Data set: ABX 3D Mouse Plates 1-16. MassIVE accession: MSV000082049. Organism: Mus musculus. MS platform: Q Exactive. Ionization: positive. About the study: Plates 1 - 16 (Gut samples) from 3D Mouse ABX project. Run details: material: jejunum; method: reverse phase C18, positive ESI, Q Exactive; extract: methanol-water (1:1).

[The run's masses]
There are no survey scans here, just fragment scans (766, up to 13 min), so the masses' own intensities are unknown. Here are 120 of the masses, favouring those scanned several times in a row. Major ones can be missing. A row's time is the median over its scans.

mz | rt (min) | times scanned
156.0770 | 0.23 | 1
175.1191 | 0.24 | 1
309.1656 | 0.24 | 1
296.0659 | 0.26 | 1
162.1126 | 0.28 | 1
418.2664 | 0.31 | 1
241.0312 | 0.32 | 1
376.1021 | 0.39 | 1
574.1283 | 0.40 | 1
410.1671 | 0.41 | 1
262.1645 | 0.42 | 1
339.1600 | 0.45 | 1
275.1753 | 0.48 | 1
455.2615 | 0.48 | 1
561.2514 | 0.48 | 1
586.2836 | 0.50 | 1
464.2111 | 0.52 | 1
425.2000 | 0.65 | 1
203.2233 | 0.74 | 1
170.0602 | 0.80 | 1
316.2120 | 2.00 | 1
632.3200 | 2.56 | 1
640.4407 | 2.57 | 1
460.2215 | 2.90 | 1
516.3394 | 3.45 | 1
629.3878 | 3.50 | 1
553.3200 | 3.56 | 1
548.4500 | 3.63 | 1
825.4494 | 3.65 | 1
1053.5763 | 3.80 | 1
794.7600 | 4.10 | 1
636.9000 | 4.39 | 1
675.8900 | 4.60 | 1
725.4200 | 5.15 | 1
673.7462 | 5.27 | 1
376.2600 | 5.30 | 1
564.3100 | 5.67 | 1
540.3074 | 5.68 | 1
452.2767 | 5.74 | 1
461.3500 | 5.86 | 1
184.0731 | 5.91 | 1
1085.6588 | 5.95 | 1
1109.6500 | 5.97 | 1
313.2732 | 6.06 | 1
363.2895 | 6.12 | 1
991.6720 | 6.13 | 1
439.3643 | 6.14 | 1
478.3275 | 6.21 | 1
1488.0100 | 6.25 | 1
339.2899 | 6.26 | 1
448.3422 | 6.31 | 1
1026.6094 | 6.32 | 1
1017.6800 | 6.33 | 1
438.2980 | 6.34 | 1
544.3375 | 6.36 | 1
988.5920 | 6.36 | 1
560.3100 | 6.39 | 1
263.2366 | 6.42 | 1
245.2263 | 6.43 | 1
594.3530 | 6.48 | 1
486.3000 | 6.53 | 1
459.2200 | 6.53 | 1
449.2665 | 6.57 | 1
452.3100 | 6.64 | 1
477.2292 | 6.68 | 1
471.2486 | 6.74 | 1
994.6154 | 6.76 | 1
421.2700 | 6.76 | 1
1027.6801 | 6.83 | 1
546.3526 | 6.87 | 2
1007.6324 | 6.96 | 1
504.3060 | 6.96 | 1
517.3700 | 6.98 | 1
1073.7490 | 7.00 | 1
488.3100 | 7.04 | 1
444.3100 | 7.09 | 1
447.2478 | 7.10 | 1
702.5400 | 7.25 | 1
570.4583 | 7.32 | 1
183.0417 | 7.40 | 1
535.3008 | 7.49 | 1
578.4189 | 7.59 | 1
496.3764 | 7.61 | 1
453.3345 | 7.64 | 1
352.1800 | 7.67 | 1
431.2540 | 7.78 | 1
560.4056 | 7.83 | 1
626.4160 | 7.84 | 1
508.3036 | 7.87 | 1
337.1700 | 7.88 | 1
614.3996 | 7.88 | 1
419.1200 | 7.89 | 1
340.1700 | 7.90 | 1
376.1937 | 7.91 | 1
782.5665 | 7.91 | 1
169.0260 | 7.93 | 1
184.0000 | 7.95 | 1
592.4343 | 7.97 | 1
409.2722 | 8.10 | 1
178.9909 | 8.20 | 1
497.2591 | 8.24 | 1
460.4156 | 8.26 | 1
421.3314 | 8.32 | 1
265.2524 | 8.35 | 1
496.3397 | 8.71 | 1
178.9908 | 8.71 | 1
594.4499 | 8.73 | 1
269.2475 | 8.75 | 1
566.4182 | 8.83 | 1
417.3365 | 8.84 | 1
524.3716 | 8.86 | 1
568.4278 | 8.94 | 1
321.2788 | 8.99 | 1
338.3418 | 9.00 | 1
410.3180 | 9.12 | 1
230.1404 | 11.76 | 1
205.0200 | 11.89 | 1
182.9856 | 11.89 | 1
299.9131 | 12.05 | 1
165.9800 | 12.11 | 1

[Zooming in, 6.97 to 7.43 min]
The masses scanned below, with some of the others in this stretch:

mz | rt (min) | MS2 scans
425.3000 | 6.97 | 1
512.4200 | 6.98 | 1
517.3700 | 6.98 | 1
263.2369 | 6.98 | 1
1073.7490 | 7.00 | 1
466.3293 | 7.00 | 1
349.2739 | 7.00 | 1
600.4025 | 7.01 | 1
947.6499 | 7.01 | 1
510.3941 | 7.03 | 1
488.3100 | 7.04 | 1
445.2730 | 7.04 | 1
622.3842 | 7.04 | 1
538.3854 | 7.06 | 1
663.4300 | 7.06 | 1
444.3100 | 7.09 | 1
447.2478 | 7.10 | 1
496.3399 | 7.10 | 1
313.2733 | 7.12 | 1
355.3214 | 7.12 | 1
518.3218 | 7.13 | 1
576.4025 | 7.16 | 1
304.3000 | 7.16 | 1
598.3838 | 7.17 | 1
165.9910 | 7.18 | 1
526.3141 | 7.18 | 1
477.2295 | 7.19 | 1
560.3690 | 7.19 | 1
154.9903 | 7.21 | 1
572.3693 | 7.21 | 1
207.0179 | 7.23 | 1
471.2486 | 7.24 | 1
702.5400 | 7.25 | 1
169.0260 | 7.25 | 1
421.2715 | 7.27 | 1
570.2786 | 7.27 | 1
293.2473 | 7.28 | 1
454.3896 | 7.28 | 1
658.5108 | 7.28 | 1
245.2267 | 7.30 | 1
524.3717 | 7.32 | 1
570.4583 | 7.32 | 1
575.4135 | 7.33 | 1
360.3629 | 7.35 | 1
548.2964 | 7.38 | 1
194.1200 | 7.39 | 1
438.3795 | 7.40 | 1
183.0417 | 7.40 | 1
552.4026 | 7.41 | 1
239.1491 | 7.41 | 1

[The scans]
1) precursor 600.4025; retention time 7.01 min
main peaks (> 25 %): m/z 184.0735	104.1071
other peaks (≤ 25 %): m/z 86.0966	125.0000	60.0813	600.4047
lysophosphatidylcholine; LPC 24:4; C32H58NO7P; [M+H]+. The chain is known only by its carbons and double bonds.
Assigned peaks: m/z 600.4047 precursor; m/z 184.0735 C5H15NO4P+; m/z 125.0000 C2H6O4P+; m/z 104.1071 C5H14NO+; m/z 86.0966 C5H12N+; m/z 60.0813 C3H10N+

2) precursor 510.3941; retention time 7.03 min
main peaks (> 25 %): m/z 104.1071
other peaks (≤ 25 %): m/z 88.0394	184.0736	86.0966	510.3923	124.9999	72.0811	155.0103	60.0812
C26H57NO6P+; most likely C26H56NO6P as [M+H]+. No structure assigned. Class: Glycerophospholipids.
Assigned peaks: m/z 510.3923 precursor; m/z 184.0736 C5H15NO4P+; m/z 155.0103 C3H8O5P+; m/z 124.9999 C2H6O4P+; m/z 104.1071 C5H14NO+; m/z 88.0394 C3H6NO2+; m/z 86.0966 C5H12N+; m/z 72.0811 C4H10N+; m/z 60.0812 C3H10N+

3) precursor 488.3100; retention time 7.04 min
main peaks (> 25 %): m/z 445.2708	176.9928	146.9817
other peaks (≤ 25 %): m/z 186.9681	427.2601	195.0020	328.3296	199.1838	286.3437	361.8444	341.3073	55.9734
Tentatively the lipid LPE O-18:1 (C23H48NO6P, [M+Na]+).
Assigned peaks: m/z 445.2708 C21H43NaO6P+ (C2H5N lost); m/z 427.2601 C21H41NaO5P+ (C2H7NO lost); m/z 176.9928 C3H7NaO5P+; m/z 146.9817 C2H5NaO4P+

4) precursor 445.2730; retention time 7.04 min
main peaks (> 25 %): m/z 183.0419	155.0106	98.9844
Ranked ion formulas (unconfirmed): C23H42O6P+, score 0.15. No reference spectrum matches.

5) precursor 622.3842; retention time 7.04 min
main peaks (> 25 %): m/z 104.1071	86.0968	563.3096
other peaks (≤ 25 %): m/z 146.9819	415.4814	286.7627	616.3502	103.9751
Elutes with scan 1, and together they fit one molecule, C32H58NO7P, as [M+H]+ there and [M+Na]+ here. Tentatively the lipid LPC 24:4 (C32H58NO7P, [M+Na]+).
Assigned peaks: m/z 563.3096 C29H49NaO7P+ (C3H9N lost); m/z 146.9819 C2H5NaO4P+; m/z 104.1071 C5H14NO+; m/z 86.0968 C5H12N+

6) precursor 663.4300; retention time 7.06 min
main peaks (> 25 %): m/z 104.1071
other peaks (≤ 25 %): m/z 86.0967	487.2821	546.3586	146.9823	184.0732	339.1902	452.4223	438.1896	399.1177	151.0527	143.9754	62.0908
Fragments with one fitting formula: 104.1071 C5H14NO+, 86.0967 C5H12N+. No confident formula. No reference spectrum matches.

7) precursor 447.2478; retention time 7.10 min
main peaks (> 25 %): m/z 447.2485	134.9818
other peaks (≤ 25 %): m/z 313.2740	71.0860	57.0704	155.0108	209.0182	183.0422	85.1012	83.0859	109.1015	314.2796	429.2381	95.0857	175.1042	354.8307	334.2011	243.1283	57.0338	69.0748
C20H41NaO7P+; most likely C20H41O7P as [M+Na]+. No structure assigned. Class: Glycerophospholipids.
Candidates for C20H41O7P [M+Na]+, with the chance of each: 51% CCCCCCCCCCCCCCCC(=O)OCC(O)COP(=O)(O)OC; 5% CCCCCCCCCCCCCCCC(=O)OC(CO)COP(=O)(O)OC (in silico); 44% not listed
Assigned peaks: m/z 447.2485 precursor; m/z 429.2381 C20H39NaO6P+ (H2O lost); m/z 313.2740 C19H37O3+; m/z 209.0182 C4H11NaO6P+; m/z 134.9818 CH5NaO4P+; m/z 109.1015 C8H13+; m/z 95.0857 C7H11+; m/z 85.1012 C6H13+; m/z 83.0859 C6H11+; m/z 71.0860 C5H11+; m/z 57.0704 C4H9+; m/z 57.0338 C3H5O+

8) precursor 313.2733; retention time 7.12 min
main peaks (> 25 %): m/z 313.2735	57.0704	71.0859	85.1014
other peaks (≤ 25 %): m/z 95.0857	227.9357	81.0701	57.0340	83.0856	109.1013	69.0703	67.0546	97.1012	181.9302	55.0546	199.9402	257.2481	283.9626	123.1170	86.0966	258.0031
Likely the lipid MG 16:0 (C19H38O4, [M+H-H2O]+).
Assigned peaks: m/z 313.2735 precursor; m/z 257.2481 C16H33O2+ (C3H4O lost); m/z 123.1170 C9H15+; m/z 109.1013 C8H13+; m/z 97.1012 C7H13+; m/z 95.0857 C7H11+; m/z 85.1014 C6H13+; m/z 83.0856 C6H11+; m/z 81.0701 C6H9+; m/z 71.0859 C5H11+; m/z 69.0703 C5H9+; m/z 67.0546 C5H7+; m/z 57.0704 C4H9+; m/z 57.0340 C3H5O+; m/z 55.0546 C4H7+

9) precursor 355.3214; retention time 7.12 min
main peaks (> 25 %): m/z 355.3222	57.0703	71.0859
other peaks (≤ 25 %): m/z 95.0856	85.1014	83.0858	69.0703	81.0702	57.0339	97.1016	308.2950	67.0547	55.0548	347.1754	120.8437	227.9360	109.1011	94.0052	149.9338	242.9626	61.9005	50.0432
C22H43O3+; most likely C22H44O4 as [M+H-H2O]+. No structure assigned. Class: Glycerolipids.
Assigned peaks: m/z 355.3222 precursor; m/z 109.1011 C8H13+; m/z 97.1016 C7H13+; m/z 95.0856 C7H11+; m/z 85.1014 C6H13+; m/z 83.0858 C6H11+; m/z 81.0702 C6H9+; m/z 71.0859 C5H11+; m/z 69.0703 C5H9+; m/z 67.0547 C5H7+; m/z 57.0703 C4H9+; m/z 57.0339 C3H5O+; m/z 55.0548 C4H7+

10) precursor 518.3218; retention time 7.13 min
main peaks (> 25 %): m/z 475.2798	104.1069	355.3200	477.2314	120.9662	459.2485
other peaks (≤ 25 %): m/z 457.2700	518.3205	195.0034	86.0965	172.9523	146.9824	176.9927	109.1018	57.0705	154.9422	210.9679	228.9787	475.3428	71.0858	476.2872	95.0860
Tentatively the lipid LPE 19:0 (C24H50NO7P, [M+Na]+).
Assigned peaks: m/z 518.3205 precursor; m/z 475.2798 C22H45NaO7P+ (C2H5N lost); m/z 459.2485 C21H41NaO7P+ (C3H9N lost); m/z 457.2700 C22H43NaO6P+ (C2H7NO lost); m/z 355.3200 C22H43O3+; m/z 195.0034 C3H9NaO6P+; m/z 176.9927 C3H7NaO5P+; m/z 146.9824 C2H5NaO4P+; m/z 109.1018 C8H13+; m/z 104.1069 C5H14NO+; m/z 95.0860 C7H11+; m/z 86.0965 C5H12N+; m/z 71.0858 C5H11+; m/z 57.0705 C4H9+

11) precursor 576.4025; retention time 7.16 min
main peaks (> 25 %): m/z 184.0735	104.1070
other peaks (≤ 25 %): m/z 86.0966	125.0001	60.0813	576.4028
[M+H]+ of LPC 22:2, C30H58NO7P (rule-based lipid annotation). Double-bond position and branching are not determined.
Assigned peaks: m/z 576.4028 precursor; m/z 184.0735 C5H15NO4P+; m/z 125.0001 C2H6O4P+; m/z 104.1070 C5H14NO+; m/z 86.0966 C5H12N+; m/z 60.0813 C3H10N+

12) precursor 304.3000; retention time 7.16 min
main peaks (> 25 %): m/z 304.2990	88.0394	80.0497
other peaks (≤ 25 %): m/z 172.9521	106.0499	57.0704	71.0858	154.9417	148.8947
The ion is C21H38N+.

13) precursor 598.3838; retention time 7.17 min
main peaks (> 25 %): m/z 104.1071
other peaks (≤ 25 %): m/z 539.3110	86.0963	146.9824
Appears at about the same time as scan 11, and together they fit one molecule, C30H58NO7P, as [M+H]+ there and [M+Na]+ here. Likely the lipid PC O-22:2 (C30H58NO7P, [M+Na]+).
Assigned peaks: m/z 539.3110 C27H49NaO7P+ (C3H9N lost); m/z 146.9824 C2H5NaO4P+; m/z 104.1071 C5H14NO+; m/z 86.0963 C5H12N+

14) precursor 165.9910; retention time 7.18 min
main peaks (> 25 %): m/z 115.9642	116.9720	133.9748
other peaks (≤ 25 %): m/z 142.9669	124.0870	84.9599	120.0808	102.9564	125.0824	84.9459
Reads as inorganic or metal-containing ion.

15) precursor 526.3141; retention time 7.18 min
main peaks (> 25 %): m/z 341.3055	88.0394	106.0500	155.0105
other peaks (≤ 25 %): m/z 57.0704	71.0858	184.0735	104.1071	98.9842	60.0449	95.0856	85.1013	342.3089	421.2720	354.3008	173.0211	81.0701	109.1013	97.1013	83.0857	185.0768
Tentatively the lipid LPS 18:0 (C24H48NO9P, [M+H]+).
Assigned peaks: m/z 421.2720 C21H42O6P+; m/z 354.3008 C21H40NO3+; m/z 341.3055 C21H41O3+; m/z 184.0735 C5H15NO4P+; m/z 173.0211 C3H10O6P+; m/z 155.0105 C3H8O5P+; m/z 109.1013 C8H13+; m/z 106.0500 C3H8NO3+; m/z 104.1071 C5H14NO+; m/z 98.9842 H4O4P+; m/z 97.1013 C7H13+; m/z 95.0856 C7H11+; m/z 88.0394 C3H6NO2+; m/z 85.1013 C6H13+; m/z 83.0857 C6H11+; m/z 81.0701 C6H9+; m/z 71.0858 C5H11+; m/z 60.0449 C2H6NO+; m/z 57.0704 C4H9+

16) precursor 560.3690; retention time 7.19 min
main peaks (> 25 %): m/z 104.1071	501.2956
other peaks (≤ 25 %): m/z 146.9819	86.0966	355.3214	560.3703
Tentatively the lipid LPC 19:0 (C27H56NO7P, [M+Na]+).
Assigned peaks: m/z 560.3703 precursor; m/z 501.2956 C24H47NaO7P+ (C3H9N lost); m/z 355.3214 C22H43O3+; m/z 146.9819 C2H5NaO4P+; m/z 104.1071 C5H14NO+; m/z 86.0966 C5H12N+

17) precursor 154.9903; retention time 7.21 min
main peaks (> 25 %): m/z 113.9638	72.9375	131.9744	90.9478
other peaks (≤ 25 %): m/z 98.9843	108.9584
Reads as inorganic or metal-containing ion.

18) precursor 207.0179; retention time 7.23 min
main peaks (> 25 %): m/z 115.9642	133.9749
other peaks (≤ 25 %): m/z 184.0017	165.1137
Reads as inorganic or metal-containing ion. A better scan would help confirm this.

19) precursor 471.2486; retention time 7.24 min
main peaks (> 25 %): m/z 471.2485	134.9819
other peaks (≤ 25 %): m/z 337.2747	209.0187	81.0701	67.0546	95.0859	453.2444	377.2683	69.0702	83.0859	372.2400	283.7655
Tentatively CCCCCC=CCC=CCCCCCCCC(=O)OCC(O)COP(=O)(O)OC or a related isomer (C22H41O7P, [M+Na]+). Class: Glycerophospholipids.
Assigned peaks: m/z 471.2485 precursor; m/z 337.2747 C21H37O3+; m/z 209.0187 C4H11NaO6P+; m/z 134.9819 CH5NaO4P+; m/z 95.0859 C7H11+; m/z 83.0859 C6H11+; m/z 81.0701 C6H9+; m/z 69.0702 C5H9+; m/z 67.0546 C5H7+

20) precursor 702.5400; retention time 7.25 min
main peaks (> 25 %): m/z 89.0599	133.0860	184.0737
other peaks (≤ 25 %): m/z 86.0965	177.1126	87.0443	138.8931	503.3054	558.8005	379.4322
Fragments with one fitting formula: 133.0860 C6H13O3+, 89.0599 C4H9O2+, 86.0965 C5H12N+. No confident formula. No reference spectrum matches.

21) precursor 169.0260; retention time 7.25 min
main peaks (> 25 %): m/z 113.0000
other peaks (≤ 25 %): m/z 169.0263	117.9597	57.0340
C4H10O5P+; most likely C4H9O5P as [M+H]+. No structure assigned. Class: Organic phosphoric acids and derivatives. A better scan would help confirm this.
Candidates for C4H9O5P [M+H]+, with the chance of each: 12% methyl oxiran-2-ylmethyl hydrogen phosphate, COP(=O)(O)OCC1CO1; 3% COP1(=O)OCC(O)CO1; 85% not listed
Assigned peaks: m/z 169.0263 precursor; m/z 113.0000 CH6O4P+ (C3H4O lost); m/z 57.0340 C3H5O+

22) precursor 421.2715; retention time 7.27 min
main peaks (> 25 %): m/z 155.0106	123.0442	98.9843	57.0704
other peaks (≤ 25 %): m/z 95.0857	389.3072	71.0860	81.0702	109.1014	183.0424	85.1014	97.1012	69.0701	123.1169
The ion is C21H42O6P+. May be an in-source fragment.
Assigned peaks: m/z 183.0424 C5H12O5P+; m/z 155.0106 C3H8O5P+; m/z 123.1169 C9H15+; m/z 123.0442 C7H7O2+; m/z 109.1014 C8H13+; m/z 98.9843 H4O4P+; m/z 97.1012 C7H13+; m/z 95.0857 C7H11+; m/z 85.1014 C6H13+; m/z 81.0702 C6H9+; m/z 71.0860 C5H11+; m/z 69.0701 C5H9+; m/z 57.0704 C4H9+

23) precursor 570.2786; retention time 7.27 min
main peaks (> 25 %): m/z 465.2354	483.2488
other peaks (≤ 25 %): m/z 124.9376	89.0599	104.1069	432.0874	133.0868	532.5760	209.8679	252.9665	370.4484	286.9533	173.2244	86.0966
Fragments with one fitting formula: 104.1069 C5H14NO+, 89.0599 C4H9O2+, 86.0966 C5H12N+. No confident formula. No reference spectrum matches.

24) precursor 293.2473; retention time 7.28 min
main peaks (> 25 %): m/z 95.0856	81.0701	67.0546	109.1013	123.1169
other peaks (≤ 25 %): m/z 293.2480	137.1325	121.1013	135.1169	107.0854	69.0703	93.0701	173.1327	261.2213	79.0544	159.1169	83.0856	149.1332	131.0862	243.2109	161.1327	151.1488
Tentatively the lipid FA 18:3 methyl ester (C19H32O2, [M+H]+).
Assigned peaks: m/z 293.2480 precursor; m/z 261.2213 C18H29O+ (CH4O lost); m/z 243.2109 C18H27+; m/z 161.1327 C12H17+; m/z 159.1169 C12H15+; m/z 151.1488 C11H19+; m/z 149.1332 C11H17+; m/z 137.1325 C10H17+; m/z 135.1169 C10H15+; m/z 131.0862 C10H11+; m/z 123.1169 C9H15+; m/z 121.1013 C9H13+; m/z 109.1013 C8H13+; m/z 107.0854 C8H11+; m/z 95.0856 C7H11+; m/z 93.0701 C7H9+; m/z 83.0856 C6H11+; m/z 81.0701 C6H9+; m/z 79.0544 C6H7+; m/z 69.0703 C5H9+; m/z 67.0546 C5H7+

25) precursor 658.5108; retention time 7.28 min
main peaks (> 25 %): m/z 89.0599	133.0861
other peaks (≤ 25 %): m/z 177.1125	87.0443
C33H72NO11+; most likely C33H68O11 as [M+NH4]+. No structure assigned. Class: Organooxygen compounds.
Candidates for C33H68O11 [M+NH4]+, with the chance of each: 23% C13-Alcohol-10-ethoxylate, CCCCCCCCCCCCCOCCOCCOCCOCCOCCOCCOCCOCCOCCOCCO; 20% CCCCCCCCCCCC(C)OCCOCCOCCOCCOCCOCCOCCOCCOCCOCCO; 5% CC(C)CCCCCCCCCCOCCOCCOCCOCCOCCOCCOCCOCCOCCOCCO; 52% not listed
Assigned peaks: m/z 177.1125 C8H17O4+; m/z 133.0861 C6H13O3+; m/z 89.0599 C4H9O2+; m/z 87.0443 C4H7O2+

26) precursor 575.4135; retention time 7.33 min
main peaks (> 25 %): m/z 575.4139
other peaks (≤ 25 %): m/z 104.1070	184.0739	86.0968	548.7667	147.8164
Fragments with one fitting formula: 104.1070 C5H14NO+, 86.0968 C5H12N+. No confident formula. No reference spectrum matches.

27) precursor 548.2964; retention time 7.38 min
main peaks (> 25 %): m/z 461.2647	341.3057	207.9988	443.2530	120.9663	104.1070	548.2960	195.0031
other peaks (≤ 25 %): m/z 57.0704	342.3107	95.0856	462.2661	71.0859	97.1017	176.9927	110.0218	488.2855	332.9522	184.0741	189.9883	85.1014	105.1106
Tentatively the lipid LPS 18:0 (C24H48NO9P, [M+Na]+).
Assigned peaks: m/z 548.2960 precursor; m/z 461.2647 C21H43NaO7P+ (C3H5NO2 lost); m/z 443.2530 C21H41NaO6P+; m/z 341.3057 C21H41O3+; m/z 207.9988 C3H8NNaO6P+; m/z 195.0031 C3H9NaO6P+; m/z 189.9883 C3H6NNaO5P+; m/z 176.9927 C3H7NaO5P+; m/z 110.0218 C3H5NNaO2+; m/z 104.1070 C5H14NO+; m/z 97.1017 C7H13+; m/z 95.0856 C7H11+; m/z 85.1014 C6H13+; m/z 71.0859 C5H11+; m/z 57.0704 C4H9+

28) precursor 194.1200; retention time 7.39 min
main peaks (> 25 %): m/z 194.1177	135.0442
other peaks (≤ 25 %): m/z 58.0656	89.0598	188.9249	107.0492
C11H16NO2+; most likely C11H15NO2 as [M+H]+. No structure assigned.
Candidates for C11H15NO2 [M+H]+, with the chance of each: 20% Butyl 4-aminobenzoate, CCCCOC(=O)c1ccc(N)cc1; 4% pentyl pyridine-4-carboxylate, CCCCCOC(=O)c1ccncc1; 76% not listed
Assigned peaks: m/z 194.1177 precursor; m/z 135.0442 C8H7O2+ (C3H9N lost); m/z 107.0492 C7H7O+ (C4H9NO lost); m/z 58.0656 C3H8N+

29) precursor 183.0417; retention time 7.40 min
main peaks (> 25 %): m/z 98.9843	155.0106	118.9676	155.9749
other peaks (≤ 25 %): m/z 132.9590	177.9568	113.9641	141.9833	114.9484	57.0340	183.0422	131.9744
C5H12O5P+; most likely C5H11O5P as [M+H]+. No structure assigned. Class: Organic phosphoric acids and derivatives.
Candidates for C5H11O5P [M+H]+, with the chance of each: 20% ethyl oxiran-2-ylmethyl hydrogen phosphate, CCOP(=O)(O)OCC1CO1; 9% CCOP1(=O)OCC(CO)O1 (in silico); 3% CCOP1(=O)OCC(O)CO1 (in silico); 68% not listed
Assigned peaks: m/z 183.0422 precursor; m/z 155.0106 C3H8O5P+ (C2H4 lost); m/z 98.9843 H4O4P+ (C5H8O lost); m/z 57.0340 C3H5O+

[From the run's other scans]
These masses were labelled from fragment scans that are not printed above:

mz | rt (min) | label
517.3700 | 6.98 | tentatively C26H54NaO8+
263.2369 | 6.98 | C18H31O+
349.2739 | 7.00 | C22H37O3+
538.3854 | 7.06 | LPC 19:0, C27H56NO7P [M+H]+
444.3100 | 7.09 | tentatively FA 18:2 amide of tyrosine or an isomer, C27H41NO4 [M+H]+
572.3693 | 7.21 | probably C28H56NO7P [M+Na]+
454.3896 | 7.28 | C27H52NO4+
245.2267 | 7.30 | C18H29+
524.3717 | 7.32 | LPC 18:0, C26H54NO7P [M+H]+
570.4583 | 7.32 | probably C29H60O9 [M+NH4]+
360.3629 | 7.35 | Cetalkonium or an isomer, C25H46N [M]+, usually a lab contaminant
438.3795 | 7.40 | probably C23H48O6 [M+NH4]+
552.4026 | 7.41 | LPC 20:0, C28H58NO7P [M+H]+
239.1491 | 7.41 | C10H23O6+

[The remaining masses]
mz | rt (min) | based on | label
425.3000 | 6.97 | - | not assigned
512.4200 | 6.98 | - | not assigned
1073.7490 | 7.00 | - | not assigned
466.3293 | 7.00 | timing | probably [M+H]+ of the molecule that gives 488.3100 (tentatively LPE O-18:1)
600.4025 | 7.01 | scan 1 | LPC 24:4, C32H58NO7P [M+H]+
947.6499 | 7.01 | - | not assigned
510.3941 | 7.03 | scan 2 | probably C26H56NO6P [M+H]+
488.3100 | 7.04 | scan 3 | tentatively LPE O-18:1, C23H48NO6P [M+Na]+
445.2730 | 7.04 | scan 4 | not assigned
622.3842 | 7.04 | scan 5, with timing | probably [M+Na]+ of the molecule that gives 600.4025 (LPC 24:4)
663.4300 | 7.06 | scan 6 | not assigned
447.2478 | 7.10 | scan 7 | probably C20H41O7P [M+Na]+
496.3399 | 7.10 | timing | probably [M+H]+ of the molecule that gives 518.3218 (tentatively LPE 19:0)
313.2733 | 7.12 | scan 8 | likely MG 16:0, C19H38O4 [M+H-H2O]+
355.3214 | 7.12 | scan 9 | probably C22H44O4 [M+H-H2O]+
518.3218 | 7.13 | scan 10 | tentatively LPE 19:0, C24H50NO7P [M+Na]+
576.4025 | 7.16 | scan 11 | LPC 22:2, C30H58NO7P [M+H]+
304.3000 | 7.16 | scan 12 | probably C21H38N+
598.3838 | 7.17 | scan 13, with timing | probably [M+Na]+ of the molecule that gives 576.4025 (LPC 22:2)
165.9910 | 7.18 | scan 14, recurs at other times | probably an inorganic or metal-containing ion (perhaps background, or a peak's tail)
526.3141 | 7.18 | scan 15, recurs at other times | tentatively LPS 18:0, C24H48NO9P [M+H]+ (perhaps background, or a peak's tail)
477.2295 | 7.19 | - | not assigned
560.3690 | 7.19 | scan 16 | tentatively LPC 19:0, C27H56NO7P [M+Na]+
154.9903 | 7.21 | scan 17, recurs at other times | probably an inorganic or metal-containing ion (perhaps background, or a peak's tail)
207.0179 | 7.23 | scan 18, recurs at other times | probably an inorganic or metal-containing ion (perhaps background, or a peak's tail)
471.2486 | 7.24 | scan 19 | tentatively CCCCCC=CCC=CCCCCCCCC(=O)OCC(O)COP(=O)(O)OC or an isomer, C22H41O7P [M+Na]+
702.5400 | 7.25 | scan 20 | not assigned
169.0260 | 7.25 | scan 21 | probably C4H9O5P [M+H]+
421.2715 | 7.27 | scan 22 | probably C21H42O6P+
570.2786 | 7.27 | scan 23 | not assigned
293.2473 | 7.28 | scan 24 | tentatively FA 18:3 methyl ester, C19H32O2 [M+H]+
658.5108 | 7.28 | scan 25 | probably C33H68O11 [M+NH4]+
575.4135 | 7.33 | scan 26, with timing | probably [M+Na]+ of the molecule that gives 570.4583 (C29H60O9)
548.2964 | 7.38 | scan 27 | tentatively LPS 18:0, C24H48NO9P [M+Na]+
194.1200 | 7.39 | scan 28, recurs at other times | probably C11H15NO2 [M+H]+ (perhaps background, or a peak's tail)
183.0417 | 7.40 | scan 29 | probably C5H11O5P [M+H]+

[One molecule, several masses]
- At 7.01 min, 2 masses probably come from one molecule, LPC 24:4 (C32H58NO7P): 600.4025 [M+H]+ and 622.3842 [M+Na]+.
- At 7.04 min, 2 masses probably come from one molecule, tentatively LPE O-18:1 (C23H48NO6P): 488.3100 [M+Na]+ and 466.3293 [M+H]+.
- At 7.13 min, 2 masses probably come from one molecule, tentatively LPE 19:0 (C24H50NO7P): 518.3218 [M+Na]+ and 496.3399 [M+H]+.
- At 7.16 min, 2 masses probably come from one molecule, LPC 22:2 (C30H58NO7P): 576.4025 [M+H]+ and 598.3838 [M+Na]+.
- At 7.32 min, 2 masses probably come from one molecule, C29H60O9: 570.4583 [M+NH4]+ and 575.4135 [M+Na]+.